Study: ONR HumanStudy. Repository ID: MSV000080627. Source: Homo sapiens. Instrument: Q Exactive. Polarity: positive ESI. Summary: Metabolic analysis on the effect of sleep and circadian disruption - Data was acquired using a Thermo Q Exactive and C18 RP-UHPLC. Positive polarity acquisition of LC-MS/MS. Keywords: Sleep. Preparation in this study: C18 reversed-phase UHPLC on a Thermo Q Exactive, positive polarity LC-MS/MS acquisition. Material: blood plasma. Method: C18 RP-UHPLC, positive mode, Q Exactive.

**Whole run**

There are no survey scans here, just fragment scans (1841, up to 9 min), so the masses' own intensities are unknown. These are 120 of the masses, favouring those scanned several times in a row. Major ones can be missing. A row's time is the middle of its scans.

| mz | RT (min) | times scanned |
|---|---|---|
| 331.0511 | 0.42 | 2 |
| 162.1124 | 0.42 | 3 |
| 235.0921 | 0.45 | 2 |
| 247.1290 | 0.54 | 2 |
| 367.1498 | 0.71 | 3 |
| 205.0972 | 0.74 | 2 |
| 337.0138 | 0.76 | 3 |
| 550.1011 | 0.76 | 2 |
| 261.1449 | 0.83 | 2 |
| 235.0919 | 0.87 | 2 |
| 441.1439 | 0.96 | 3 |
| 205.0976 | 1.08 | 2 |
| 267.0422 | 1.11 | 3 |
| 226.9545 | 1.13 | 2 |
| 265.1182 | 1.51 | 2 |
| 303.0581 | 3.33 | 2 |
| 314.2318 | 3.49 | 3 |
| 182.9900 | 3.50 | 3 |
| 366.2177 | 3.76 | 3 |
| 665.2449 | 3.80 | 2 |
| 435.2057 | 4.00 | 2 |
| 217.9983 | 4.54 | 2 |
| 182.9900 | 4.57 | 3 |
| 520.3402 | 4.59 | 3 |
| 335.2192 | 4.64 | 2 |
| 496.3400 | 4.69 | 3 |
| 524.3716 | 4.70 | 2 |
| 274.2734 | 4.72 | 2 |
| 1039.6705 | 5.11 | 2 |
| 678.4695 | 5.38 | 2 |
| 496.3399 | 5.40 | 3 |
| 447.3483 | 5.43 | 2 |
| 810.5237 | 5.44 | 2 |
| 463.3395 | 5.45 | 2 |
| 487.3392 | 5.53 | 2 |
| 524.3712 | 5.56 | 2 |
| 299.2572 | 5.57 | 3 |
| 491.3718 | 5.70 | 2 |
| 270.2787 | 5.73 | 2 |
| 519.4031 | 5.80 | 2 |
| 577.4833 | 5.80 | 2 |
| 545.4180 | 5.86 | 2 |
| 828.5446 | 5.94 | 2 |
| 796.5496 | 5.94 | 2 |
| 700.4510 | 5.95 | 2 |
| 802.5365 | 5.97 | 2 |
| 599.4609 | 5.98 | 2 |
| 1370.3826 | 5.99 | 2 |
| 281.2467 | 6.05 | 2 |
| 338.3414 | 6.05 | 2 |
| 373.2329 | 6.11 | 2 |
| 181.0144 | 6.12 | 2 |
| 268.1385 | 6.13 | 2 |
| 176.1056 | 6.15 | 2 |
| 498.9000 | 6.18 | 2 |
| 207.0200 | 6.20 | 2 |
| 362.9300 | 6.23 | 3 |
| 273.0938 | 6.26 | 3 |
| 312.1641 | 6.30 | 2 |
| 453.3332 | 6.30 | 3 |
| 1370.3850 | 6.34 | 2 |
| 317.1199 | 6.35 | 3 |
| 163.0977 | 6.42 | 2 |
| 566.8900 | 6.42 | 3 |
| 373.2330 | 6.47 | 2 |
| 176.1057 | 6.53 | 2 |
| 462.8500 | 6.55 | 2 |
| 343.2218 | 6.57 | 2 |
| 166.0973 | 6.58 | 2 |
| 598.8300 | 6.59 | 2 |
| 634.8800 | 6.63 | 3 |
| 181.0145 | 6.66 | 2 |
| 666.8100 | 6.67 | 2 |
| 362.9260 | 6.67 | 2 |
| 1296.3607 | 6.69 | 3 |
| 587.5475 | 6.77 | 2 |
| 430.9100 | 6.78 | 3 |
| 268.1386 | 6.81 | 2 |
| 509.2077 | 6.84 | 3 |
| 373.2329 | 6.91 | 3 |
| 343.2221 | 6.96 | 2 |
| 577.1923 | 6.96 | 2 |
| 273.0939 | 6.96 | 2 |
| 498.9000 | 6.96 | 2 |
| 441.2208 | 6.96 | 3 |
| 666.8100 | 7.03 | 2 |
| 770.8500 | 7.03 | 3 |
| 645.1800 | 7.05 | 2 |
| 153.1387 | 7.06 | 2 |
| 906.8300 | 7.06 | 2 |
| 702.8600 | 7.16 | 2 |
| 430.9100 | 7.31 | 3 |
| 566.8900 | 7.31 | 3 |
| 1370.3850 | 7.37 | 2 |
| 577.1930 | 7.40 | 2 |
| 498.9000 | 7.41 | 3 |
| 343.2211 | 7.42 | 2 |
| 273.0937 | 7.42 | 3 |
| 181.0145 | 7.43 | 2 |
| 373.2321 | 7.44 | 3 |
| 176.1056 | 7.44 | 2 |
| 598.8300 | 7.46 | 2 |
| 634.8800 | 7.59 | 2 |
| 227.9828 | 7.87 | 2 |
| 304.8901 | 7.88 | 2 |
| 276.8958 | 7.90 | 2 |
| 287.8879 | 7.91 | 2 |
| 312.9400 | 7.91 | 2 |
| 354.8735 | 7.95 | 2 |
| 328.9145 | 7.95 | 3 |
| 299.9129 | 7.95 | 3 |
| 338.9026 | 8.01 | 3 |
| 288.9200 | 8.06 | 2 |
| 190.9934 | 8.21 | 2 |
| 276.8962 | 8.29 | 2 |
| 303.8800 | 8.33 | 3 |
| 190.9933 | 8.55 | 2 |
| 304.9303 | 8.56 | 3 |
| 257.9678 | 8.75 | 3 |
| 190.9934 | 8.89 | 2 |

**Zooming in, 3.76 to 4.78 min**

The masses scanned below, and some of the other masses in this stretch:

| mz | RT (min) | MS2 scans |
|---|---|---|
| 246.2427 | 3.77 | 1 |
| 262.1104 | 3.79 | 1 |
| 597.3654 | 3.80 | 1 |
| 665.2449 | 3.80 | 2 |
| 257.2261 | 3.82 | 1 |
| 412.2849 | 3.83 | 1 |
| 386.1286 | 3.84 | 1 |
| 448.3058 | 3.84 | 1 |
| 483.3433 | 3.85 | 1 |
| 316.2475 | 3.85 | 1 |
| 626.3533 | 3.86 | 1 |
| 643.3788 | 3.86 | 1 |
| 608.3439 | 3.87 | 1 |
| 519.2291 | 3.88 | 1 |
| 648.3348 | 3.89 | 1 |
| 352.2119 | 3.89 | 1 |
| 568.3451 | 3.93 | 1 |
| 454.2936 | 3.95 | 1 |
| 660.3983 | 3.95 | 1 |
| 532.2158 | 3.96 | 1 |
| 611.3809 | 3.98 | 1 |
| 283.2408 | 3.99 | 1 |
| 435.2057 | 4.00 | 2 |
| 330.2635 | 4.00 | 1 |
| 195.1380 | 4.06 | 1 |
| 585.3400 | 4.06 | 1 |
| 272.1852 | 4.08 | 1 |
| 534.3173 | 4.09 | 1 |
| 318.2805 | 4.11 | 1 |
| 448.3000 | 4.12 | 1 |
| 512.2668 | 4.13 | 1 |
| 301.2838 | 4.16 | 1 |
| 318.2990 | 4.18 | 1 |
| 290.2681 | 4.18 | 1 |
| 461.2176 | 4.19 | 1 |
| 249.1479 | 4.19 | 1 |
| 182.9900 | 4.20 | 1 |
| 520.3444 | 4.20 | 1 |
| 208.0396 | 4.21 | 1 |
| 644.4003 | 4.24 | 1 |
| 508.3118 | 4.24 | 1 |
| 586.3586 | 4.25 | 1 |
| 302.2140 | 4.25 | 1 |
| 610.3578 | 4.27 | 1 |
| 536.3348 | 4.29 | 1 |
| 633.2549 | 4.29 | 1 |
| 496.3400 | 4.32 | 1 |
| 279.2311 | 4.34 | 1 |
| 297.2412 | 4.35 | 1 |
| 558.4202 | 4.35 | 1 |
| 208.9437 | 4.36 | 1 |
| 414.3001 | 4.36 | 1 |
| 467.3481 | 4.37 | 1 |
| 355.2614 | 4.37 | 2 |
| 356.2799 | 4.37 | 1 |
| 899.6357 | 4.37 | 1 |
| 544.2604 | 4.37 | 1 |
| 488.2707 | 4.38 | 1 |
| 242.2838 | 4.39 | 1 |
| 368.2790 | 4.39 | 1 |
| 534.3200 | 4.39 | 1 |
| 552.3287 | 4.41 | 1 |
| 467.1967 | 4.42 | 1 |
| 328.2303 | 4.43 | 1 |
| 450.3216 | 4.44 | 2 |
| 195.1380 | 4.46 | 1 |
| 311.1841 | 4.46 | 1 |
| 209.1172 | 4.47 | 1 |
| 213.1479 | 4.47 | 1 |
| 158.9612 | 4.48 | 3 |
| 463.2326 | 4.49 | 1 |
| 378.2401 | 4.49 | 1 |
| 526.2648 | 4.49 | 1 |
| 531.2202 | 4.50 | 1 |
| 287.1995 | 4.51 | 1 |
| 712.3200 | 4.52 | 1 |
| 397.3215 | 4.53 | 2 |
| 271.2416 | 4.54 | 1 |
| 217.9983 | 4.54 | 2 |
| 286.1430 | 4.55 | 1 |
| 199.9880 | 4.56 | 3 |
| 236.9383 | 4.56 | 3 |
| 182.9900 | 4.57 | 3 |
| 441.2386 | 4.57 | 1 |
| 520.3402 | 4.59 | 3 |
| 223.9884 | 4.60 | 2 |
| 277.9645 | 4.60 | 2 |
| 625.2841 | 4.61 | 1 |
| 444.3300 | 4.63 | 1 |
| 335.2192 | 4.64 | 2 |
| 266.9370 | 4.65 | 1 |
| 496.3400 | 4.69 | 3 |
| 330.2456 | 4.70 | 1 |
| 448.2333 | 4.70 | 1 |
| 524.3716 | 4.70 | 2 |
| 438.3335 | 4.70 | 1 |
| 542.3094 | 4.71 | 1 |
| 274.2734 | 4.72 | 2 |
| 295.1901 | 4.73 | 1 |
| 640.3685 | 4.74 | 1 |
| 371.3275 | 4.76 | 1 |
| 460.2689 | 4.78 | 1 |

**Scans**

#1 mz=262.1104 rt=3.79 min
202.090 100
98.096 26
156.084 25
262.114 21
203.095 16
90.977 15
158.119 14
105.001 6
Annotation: Ion C11H20NO4S+, likely [M+H]+ of C11H19NO4S; structure open. Likely class: Carboxylic acids and derivatives.
Fragment ions: 202.090 = C9H16NO2S+ loss of C2H4O2; 156.084 = C8H14NS+; 105.001 = C3H5O2S+; 98.096 = C6H12N+

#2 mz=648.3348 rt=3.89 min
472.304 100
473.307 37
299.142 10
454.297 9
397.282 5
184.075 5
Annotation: Ion C32H51NNaO11+, likely [M+Na]+ of C32H51NO11; structure open.
Fragment ions: 472.304 = C26H43NNaO5+; 454.297 = C28H40NO4+; 184.075 = C12H10NO+
Candidates for C32H51NO11 [M+Na]+, with the chance of each: Glycochenodeoxycholic acid 3-glucuronide, CC(CCC(=O)NCC(=O)O)C1CCC2C3C(O)CC4CC(OC5OC(C(=O)O)C(O)C(O)C5O)CCC4(C)C3CCC12C, p=14%; CC(CCC(=O)NCC(=O)O)C1CCC2C3CCC4CC(OC5OC(C(=O)O)C(O)C(O)C5O)CCC4(C)C3CC(O)C12C (in silico), p=10%; other, p=76%

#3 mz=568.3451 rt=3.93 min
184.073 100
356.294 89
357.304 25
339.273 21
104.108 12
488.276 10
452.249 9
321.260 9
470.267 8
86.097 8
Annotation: Low-mass fragments fit 104.108 C5H14NO+, 86.097 C5H12N+. No confident formula. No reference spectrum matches.

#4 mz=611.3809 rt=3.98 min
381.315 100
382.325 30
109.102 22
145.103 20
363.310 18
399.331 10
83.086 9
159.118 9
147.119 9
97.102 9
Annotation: The ion is C33H55O10+. Likely class: Steroids and steroid derivatives.
Fragment ions: 381.315 = C27H41O+; 363.310 = C20H43O5+; 109.102 = C8H13+; 97.102 = C7H13+; 83.086 = C6H11+

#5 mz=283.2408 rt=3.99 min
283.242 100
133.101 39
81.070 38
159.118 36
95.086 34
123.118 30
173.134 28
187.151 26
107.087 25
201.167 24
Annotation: The ion is C21H31+.
Fragment ions: 283.242 = C21H31+ (precursor); 133.101 = C10H13+; 107.087 = C8H11+; 95.086 = C7H11+; 81.070 = C6H9+
Candidates for C21H34O2 [M+H-2H2O]+, with the chance of each: C=CC1CCC2C3C(O)CC4CC(O)CCC4(C)C3CCC12C, p=10%; C=CC1CCC2C3CCC4CC(O)CCC4(C)C3CC(O)C12C, p=9%; other, p=81%

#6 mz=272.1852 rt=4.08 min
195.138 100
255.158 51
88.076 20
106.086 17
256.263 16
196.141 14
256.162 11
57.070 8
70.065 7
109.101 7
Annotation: Ion C14H26NO4+, likely [M+NH4]+ of C14H22O4; structure open.
Fragment ions: 255.158 = C14H23O4+ loss of NH3; 195.138 = C12H19O2+ loss of C2H7NO2; 109.101 = C8H13+; 57.070 = C4H9+
Candidates for C14H22O4 [M+NH4]+, with the chance of each: CCC1(C(C)C)OC(=O)C(=C(C)OC(C)=O)C1C, p=16%; CC(C)(C)CC(C)(C)C1=CC(=O)OC1CC(=O)O, p=6%; CCC1(CC)OC(=O)C(=C(C)OC(C)=O)C1(C)C, p=5%; other, p=73%

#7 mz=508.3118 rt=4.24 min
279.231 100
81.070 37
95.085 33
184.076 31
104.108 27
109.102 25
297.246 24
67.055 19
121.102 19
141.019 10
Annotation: Low-mass fragments fit 141.019 C6H5O4+, 121.102 C9H13+, 109.102 C8H13+, 104.108 C5H14NO+, 95.085 C7H11+, 81.070 C6H9+, 67.055 C5H7+. Candidate ion formulas, none certain: C24H46NO10+ 0.45. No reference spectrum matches.

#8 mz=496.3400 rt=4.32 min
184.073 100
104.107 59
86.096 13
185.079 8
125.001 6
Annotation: lysophosphatidylcholine; LPC 16:0; C24H50NO7P; [M+H]+.
Fragment ions: 184.073 = C5H15NO4P+; 125.001 = C2H6O4P+; 104.107 = C5H14NO+; 86.096 = C5H12N+

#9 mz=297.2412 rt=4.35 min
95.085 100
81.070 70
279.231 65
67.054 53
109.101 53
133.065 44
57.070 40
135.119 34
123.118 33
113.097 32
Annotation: A weak lead: FA 18:1;O2, C18H34O4, [M+H-H2O]+.
Fragment ions: 279.231 = C18H31O2+ loss of H2O; 133.065 = C9H9O+; 113.097 = C7H13O+; 109.101 = C8H13+; 95.085 = C7H11+; 81.070 = C6H9+; 67.054 = C5H7+; 57.070 = C4H9+

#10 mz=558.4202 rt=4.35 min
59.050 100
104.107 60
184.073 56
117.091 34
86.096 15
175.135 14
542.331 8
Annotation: Low-mass fragments fit 104.107 C5H14NO+, 86.096 C5H12N+, 59.050 C3H7O+. No confident formula. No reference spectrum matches.

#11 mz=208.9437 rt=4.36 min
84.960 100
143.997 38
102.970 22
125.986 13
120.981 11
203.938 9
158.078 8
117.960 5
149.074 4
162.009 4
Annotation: Reads as inorganic or metal-containing ion.

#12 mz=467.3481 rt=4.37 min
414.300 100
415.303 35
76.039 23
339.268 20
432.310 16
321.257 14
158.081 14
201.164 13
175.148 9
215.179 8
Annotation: [M+NH4]+ of C26H43NO5; probably Glycoursodeoxycholic acid, CC(CCC(=O)NCC(=O)O)C1CCC2C3C(O)CC4CC(O)CCC4(C)C3CCC12C or a near isomer. Likely class: Steroids and steroid derivatives.
Fragment ions: 432.310 = C26H42NO4+ loss of H2O + NH3; 414.300 = C26H40NO3+ loss of 2 H2O + NH3; 339.268 = C24H35O+; 321.257 = C24H33+; 215.179 = C16H23+; 201.164 = C15H21+; 175.148 = C13H19+; 158.081 = C7H12NO3+; 76.039 = C2H6NO2+

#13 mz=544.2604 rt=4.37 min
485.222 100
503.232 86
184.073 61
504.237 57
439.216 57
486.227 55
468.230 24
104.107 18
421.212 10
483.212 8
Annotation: Low-mass fragments fit 104.107 C5H14NO+. No confident formula. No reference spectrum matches.

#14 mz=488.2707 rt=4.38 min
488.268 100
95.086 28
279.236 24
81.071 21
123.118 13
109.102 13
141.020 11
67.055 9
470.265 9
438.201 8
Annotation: Tentatively CN(C)c1ccc(C(O)(c2ccc(N(C)C)cc2)c2ccc(Nc3ccccc3)c3ccccc23)cc1 (C33H33N3O, [M+H]+). A better scan would help confirm this.
Fragment ions: 488.268 = C33H34N3O+ (precursor); 123.118 = C9H15+; 109.102 = C8H13+; 95.086 = C7H11+; 81.071 = C6H9+; 67.055 = C5H7+
Candidates for C33H33N3O [M+H]+, with the chance of each: CN(C)c1ccc(C(O)(c2ccc(N(C)C)cc2)c2ccc(Nc3ccccc3)c3ccccc23)cc1, p=60%; other, p=40%

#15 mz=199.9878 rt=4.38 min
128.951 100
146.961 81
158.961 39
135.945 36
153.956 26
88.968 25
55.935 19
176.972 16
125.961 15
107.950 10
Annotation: Reads as inorganic or metal-containing ion.

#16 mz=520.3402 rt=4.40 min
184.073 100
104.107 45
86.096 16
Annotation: [M+H]+ of LPC 18:2, C26H50NO7P (rule-based lipid annotation).
Fragment ions: 184.073 = C5H15NO4P+; 104.107 = C5H14NO+; 86.096 = C5H12N+

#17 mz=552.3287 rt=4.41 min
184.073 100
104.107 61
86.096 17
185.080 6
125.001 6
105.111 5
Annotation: A weak lead: LPC 18:2;O2, C26H50NO9P, [M+H]+.
Fragment ions: 184.073 = C5H15NO4P+; 104.107 = C5H14NO+; 86.096 = C5H12N+

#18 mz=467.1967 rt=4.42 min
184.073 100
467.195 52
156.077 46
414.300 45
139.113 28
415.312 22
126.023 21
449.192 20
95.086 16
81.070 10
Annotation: Low-mass fragments fit 95.086 C7H11+, 81.070 C6H9+. No confident formula. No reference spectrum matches.

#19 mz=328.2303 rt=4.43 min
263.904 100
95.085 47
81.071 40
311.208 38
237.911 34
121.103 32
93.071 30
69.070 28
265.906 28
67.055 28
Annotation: The ion is C18H34NO2S+. A better scan would help confirm this.
Fragment ions: 95.085 = C7H11+; 93.071 = C7H9+; 81.071 = C6H9+; 69.070 = C5H9+; 67.055 = C5H7+

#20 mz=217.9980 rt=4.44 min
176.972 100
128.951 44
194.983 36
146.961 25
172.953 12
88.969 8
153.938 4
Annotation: Reads as inorganic or metal-containing ion.

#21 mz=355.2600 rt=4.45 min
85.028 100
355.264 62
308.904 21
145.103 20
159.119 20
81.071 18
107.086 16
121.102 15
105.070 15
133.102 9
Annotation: The ion is C24H35O2+.
Fragment ions: 355.264 = C24H35O2+ (precursor); 133.102 = C10H13+; 121.102 = C9H13+; 107.086 = C8H11+; 105.070 = C8H9+; 85.028 = C4H5O2+; 81.071 = C6H9+
Candidates for C24H38O4 [M+H-2H2O]+, with the chance of each: 7alpha-hydroxy-3-oxo-5beta-cholan-24-oate, CC(CCC(=O)O)C1CCC2C3C(O)CC4CC(=O)CCC4(C)C3CCC12C, p=8%; 3beta,6beta-Dihydroxychol-4-en-24-oic Acid, CC(CCC(=O)O)C1CCC2C3CC(O)C4=CC(O)CCC4(C)C3CCC12C, p=6%; other, p=86%

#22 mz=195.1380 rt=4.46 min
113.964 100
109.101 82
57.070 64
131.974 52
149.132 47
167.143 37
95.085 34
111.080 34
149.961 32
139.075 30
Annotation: The ion is C12H19O2+.
Fragment ions: 167.143 = C11H19O+ loss of CO; 149.132 = C11H17+ loss of CH2O2; 139.075 = C8H11O2+ loss of C4H8; 111.080 = C7H11O+ loss of C5H8O; 109.101 = C8H13+ loss of C4H6O2; 95.085 = C7H11+; 57.070 = C4H9+

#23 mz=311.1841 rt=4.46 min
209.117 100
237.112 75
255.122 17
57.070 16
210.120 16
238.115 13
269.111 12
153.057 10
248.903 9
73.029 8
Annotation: Ion C17H27O5+, likely [M+H]+ of C17H26O5; structure open.
Fragment ions: 255.122 = C13H19O5+ loss of C4H8; 237.112 = C13H17O4+ loss of C4H10O; 209.117 = C12H17O3+; 73.029 = C3H5O2+; 57.070 = C4H9+

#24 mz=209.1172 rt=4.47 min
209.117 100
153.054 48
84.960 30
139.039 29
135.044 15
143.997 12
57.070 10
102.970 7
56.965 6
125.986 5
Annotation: Ion formula probably C12H17O3+. May be an in-source fragment.
Fragment ions: 209.117 = C12H17O3+ (precursor); 153.054 = C8H9O3+ loss of C4H8; 139.039 = C7H7O3+ loss of C5H10; 135.044 = C8H7O2+ loss of C4H10O; 57.070 = C4H9+

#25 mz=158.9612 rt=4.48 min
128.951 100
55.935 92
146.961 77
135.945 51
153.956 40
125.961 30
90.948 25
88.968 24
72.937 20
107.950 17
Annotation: Reads as inorganic or metal-containing ion.

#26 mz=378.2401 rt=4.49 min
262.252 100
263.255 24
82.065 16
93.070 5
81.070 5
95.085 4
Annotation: The ion is C18H37NO5P+.

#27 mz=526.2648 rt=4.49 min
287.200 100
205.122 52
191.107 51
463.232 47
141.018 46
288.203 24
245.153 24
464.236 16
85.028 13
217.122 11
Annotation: Ion C26H40NO10+, likely [M+NH4]+ of C26H36O10; structure open. Likely class: Prenol lipids.
Fragment ions: 463.232 = C25H35O8+ loss of CH5NO2; 287.200 = C19H27O2+; 245.153 = C16H21O2+; 217.122 = C14H17O2+; 205.122 = C13H17O2+; 191.107 = C12H15O2+; 141.018 = C6H5O4+; 85.028 = C4H5O2+

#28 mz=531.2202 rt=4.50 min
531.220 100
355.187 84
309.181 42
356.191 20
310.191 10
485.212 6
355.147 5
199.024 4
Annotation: Comes out with scan 27, and together they fit one molecule, C26H36O10, as [M+NH4]+ there and [M+Na]+ here. That would make the ion C26H36NaO10+.
Fragment ions: 531.220 = C26H36NaO10+ (precursor); 485.212 = C25H34NaO8+ loss of CH2O2; 355.187 = C20H28NaO4+; 309.181 = C19H26NaO2+; 199.024 = C8H7O6+

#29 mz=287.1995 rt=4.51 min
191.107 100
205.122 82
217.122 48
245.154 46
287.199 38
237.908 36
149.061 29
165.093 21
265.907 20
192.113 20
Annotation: The ion is C19H27O2+. Likely class: Prenol lipids.
Fragment ions: 287.199 = C19H27O2+ (precursor); 245.154 = C16H21O2+ loss of C3H6; 217.122 = C14H17O2+ loss of C5H10; 205.122 = C13H17O2+ loss of C6H10; 191.107 = C12H15O2+ loss of C7H12

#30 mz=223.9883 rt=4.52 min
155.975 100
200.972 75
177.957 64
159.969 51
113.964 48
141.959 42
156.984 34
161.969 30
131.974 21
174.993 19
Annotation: Reads as inorganic or metal-containing ion.

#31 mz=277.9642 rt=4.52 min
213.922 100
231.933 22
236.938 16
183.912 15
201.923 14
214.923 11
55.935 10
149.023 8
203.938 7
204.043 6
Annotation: Reads as inorganic or metal-containing ion.

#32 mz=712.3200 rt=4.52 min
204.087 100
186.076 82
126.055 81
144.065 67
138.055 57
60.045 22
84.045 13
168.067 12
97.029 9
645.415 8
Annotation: Low-mass fragments fit 144.065 C6H10NO3+, 97.029 C5H5O2+, 84.045 C4H6NO+, 60.045 C2H6NO+. No confident formula. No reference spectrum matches.

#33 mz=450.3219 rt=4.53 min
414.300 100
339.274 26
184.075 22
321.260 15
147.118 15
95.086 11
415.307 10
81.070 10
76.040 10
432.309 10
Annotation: Appears at about the same time as scan 12, and together they fit one molecule, C26H43NO5, as [M+NH4]+ there and [M+H]+ here. [M+H]+ of C26H43NO5: Glycoursodeoxycholic acid, CC(CCC(=O)NCC(=O)O)C1CCC2C3C(O)CC4CC(O)CCC4(C)C3CCC12C, or an isomer much like it. Likely class: Steroids and steroid derivatives.
Fragment ions: 432.309 = C26H42NO4+ loss of H2O; 414.300 = C26H40NO3+ loss of 2 H2O; 321.260 = C24H33+; 184.075 = C12H10NO+; 147.118 = C11H15+; 95.086 = C7H11+; 81.070 = C6H9+; 76.040 = C2H6NO2+

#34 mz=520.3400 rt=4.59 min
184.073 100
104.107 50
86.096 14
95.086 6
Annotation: Level 3: LPC 18:2 | C26H50NO7P | [M+H]+. Double-bond position and branching are not determined.
Fragment ions: 184.073 = C5H15NO4P+; 104.107 = C5H14NO+; 95.086 = C7H11+; 86.096 = C5H12N+

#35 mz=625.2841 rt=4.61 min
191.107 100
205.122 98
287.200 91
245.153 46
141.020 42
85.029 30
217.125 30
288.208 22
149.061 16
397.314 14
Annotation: The ion is C31H45O13+.
Fragment ions: 287.200 = C19H27O2+; 245.153 = C16H21O2+; 205.122 = C13H17O2+; 191.107 = C12H15O2+; 149.061 = C9H9O2+; 85.029 = C4H5O2+

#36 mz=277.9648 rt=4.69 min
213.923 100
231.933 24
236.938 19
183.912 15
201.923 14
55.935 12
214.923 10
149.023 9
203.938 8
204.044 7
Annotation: Reads as inorganic or metal-containing ion.

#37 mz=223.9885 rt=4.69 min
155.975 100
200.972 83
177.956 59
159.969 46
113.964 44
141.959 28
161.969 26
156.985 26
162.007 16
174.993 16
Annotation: Reads as inorganic or metal-containing ion.

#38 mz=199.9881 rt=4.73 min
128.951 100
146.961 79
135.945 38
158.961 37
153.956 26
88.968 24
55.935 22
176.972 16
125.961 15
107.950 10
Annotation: Reads as inorganic or metal-containing ion.

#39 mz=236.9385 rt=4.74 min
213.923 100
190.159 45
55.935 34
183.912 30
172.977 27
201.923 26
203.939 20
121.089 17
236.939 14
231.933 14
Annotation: Reads as iron adduct ion (FeC4H7NO5S+).

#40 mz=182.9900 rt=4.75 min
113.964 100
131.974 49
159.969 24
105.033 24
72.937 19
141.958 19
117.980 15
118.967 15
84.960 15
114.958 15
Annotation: Reads as inorganic or metal-containing ion.

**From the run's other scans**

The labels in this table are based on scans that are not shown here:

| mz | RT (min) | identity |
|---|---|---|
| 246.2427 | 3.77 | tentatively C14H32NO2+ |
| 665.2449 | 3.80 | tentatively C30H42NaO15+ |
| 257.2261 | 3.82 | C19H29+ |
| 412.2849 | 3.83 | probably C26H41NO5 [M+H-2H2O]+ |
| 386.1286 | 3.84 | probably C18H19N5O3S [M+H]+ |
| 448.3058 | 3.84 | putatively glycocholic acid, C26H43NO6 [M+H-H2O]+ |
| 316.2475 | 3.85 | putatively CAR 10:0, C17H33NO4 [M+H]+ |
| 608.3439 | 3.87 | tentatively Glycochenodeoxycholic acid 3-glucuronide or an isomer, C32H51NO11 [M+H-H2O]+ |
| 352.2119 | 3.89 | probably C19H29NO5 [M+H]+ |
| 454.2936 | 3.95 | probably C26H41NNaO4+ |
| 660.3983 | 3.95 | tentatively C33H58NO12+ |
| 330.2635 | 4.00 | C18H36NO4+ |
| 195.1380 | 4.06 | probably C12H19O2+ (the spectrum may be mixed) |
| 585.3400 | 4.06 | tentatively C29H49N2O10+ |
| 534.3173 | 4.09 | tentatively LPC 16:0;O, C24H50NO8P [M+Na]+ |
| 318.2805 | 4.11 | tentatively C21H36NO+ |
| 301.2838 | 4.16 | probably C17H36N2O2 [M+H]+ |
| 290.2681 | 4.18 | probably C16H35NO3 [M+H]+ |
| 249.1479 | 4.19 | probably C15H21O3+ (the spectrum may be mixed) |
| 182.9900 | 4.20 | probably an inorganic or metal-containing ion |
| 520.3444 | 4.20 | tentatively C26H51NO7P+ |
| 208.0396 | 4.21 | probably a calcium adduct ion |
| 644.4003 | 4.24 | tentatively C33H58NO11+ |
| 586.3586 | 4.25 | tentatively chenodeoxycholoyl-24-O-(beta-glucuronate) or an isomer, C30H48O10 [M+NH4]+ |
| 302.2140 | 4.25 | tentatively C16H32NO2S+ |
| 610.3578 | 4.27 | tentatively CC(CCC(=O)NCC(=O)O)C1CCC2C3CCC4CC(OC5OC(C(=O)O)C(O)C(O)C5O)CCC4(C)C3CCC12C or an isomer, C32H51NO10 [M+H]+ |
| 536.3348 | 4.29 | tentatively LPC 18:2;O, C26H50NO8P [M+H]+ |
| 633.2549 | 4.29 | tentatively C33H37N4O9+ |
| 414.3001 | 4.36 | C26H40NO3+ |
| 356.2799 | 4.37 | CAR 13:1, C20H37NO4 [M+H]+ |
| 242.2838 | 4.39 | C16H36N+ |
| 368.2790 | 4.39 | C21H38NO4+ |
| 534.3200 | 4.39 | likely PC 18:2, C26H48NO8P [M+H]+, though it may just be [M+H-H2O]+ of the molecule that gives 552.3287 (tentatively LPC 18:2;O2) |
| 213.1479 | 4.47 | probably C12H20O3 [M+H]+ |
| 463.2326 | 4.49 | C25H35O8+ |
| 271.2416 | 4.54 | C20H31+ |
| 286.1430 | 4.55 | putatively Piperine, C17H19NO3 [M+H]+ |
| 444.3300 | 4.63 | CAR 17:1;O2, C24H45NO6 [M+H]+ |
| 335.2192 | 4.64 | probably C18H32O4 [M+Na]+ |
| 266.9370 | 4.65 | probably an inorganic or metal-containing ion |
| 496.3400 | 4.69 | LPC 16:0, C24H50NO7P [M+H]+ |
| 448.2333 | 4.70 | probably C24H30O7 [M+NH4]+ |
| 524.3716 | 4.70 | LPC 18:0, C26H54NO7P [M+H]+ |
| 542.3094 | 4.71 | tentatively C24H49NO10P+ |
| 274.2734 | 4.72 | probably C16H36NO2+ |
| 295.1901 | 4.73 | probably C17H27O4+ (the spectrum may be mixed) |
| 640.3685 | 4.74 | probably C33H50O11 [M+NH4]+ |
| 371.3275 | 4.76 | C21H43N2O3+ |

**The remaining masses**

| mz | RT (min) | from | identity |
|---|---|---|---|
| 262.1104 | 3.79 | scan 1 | probably C11H19NO4S [M+H]+ |
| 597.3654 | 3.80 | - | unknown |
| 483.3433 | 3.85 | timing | probably [M+NH4]+ of the molecule that gives 448.3058 (putatively glycocholic acid) |
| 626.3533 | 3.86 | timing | probably [M+H]+ of the molecule that gives 608.3439 (tentatively Glycochenodeoxycholic acid 3-glucuronide or an isomer) |
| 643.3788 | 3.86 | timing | probably [M+NH4]+ of the molecule that gives 608.3439 (tentatively Glycochenodeoxycholic acid 3-glucuronide or an isomer) |
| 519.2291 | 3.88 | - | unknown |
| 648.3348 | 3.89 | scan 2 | probably C32H51NO11 [M+Na]+ |
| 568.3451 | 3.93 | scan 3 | unknown |
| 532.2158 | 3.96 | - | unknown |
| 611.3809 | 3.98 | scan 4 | C33H55O10+ |
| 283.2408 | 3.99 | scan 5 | C21H31+ |
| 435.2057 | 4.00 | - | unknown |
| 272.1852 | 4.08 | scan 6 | probably C14H22O4 [M+NH4]+ |
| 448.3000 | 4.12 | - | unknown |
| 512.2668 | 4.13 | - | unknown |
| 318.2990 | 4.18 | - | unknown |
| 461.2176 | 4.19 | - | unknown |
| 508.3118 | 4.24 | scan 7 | unknown |
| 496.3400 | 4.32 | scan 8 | LPC 16:0, C24H50NO7P [M+H]+ |
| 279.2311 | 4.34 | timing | probably [M+H-2H2O]+ of the molecule that gives 297.2412 (tentatively FA 18:1;O2) |
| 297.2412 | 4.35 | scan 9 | tentatively FA 18:1;O2, C18H34O4 [M+H-H2O]+ |
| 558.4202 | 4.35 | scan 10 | unknown |
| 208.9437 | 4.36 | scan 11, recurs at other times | probably an inorganic or metal-containing ion (perhaps background, or a peak's tail) |
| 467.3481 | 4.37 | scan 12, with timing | probably [M+NH4]+ of the molecule that gives 450.3216 (Glycoursodeoxycholic acid or an isomer) |
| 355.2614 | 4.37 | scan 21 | C24H35O2+ |
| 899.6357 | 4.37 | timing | probably [2M+H]+ of the molecule that gives 450.3216 (Glycoursodeoxycholic acid or an isomer) |
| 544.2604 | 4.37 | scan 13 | unknown |
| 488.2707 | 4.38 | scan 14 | tentatively CN(C)c1ccc(C(O)(c2ccc(N(C)C)cc2)c2ccc(Nc3ccccc3)c3ccccc23)cc1, C33H33N3O [M+H]+ |
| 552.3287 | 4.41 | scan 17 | tentatively LPC 18:2;O2, C26H50NO9P [M+H]+ |
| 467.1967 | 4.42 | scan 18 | unknown |
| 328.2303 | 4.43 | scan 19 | probably C18H34NO2S+ |
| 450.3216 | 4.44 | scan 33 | Glycoursodeoxycholic acid or an isomer, C26H43NO5 [M+H]+ |
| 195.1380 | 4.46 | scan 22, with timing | probably [M+H-H2O]+ of the molecule that gives 213.1479 (C12H20O3) |
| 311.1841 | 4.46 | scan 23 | probably C17H26O5 [M+H]+ |
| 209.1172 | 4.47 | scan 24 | tentatively C12H17O3+ |
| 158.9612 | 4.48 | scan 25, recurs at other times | probably an inorganic or metal-containing ion (perhaps background, or a peak's tail) |
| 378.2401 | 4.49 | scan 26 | probably C18H37NO5P+ |
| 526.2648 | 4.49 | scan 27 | probably C26H36O10 [M+NH4]+ |
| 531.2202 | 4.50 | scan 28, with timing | probably [M+Na]+ of the molecule that gives 526.2648 (C26H36O10) |
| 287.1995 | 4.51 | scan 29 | C19H27O2+ |
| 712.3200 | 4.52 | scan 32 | unknown |
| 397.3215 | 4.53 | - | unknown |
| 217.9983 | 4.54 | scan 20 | probably an inorganic or metal-containing ion |
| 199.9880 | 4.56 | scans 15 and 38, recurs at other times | probably an inorganic or metal-containing ion (perhaps background, or a peak's tail) |
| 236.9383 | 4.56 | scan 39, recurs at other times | probably an iron adduct ion (perhaps background, or a peak's tail) |
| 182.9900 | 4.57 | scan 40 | probably an inorganic or metal-containing ion |
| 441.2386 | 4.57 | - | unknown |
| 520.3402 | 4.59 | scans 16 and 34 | LPC 18:2, C26H50NO7P [M+H]+ |
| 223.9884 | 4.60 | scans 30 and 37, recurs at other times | probably an inorganic or metal-containing ion (perhaps background, or a peak's tail) |
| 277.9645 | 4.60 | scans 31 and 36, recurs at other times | probably an inorganic or metal-containing ion (perhaps background, or a peak's tail) |
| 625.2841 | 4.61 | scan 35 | C31H45O13+ |
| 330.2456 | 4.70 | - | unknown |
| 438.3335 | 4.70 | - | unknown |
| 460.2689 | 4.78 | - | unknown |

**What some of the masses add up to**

- At 3.84 min, 2 masses probably come from one molecule, putatively glycocholic acid (C26H43NO6): 448.3058 [M+H-H2O]+ and 483.3433 [M+NH4]+.
- At 3.87 min, 3 masses probably come from one molecule, tentatively Glycochenodeoxycholic acid 3-glucuronide or an isomer (C32H51NO11): 608.3439 [M+H-H2O]+, 626.3533 [M+H]+ and 643.3788 [M+NH4]+.
- At 4.35 min, 2 masses probably come from one molecule, tentatively FA 18:1;O2 (C18H34O4): 297.2412 [M+H-H2O]+ and 279.2311 [M+H-2H2O]+.
- At 4.44 min, 3 masses probably come from one molecule, Glycoursodeoxycholic acid or an isomer (C26H43NO5): 450.3216 [M+H]+, 467.3481 [M+NH4]+ and 899.6357 [2M+H]+.
- At 4.47 min, 2 masses probably come from one molecule, C12H20O3: 213.1479 [M+H]+ and 195.1380 [M+H-H2O]+.
- At 4.49 min, 2 masses probably come from one molecule, C26H36O10: 526.2648 [M+NH4]+ and 531.2202 [M+Na]+.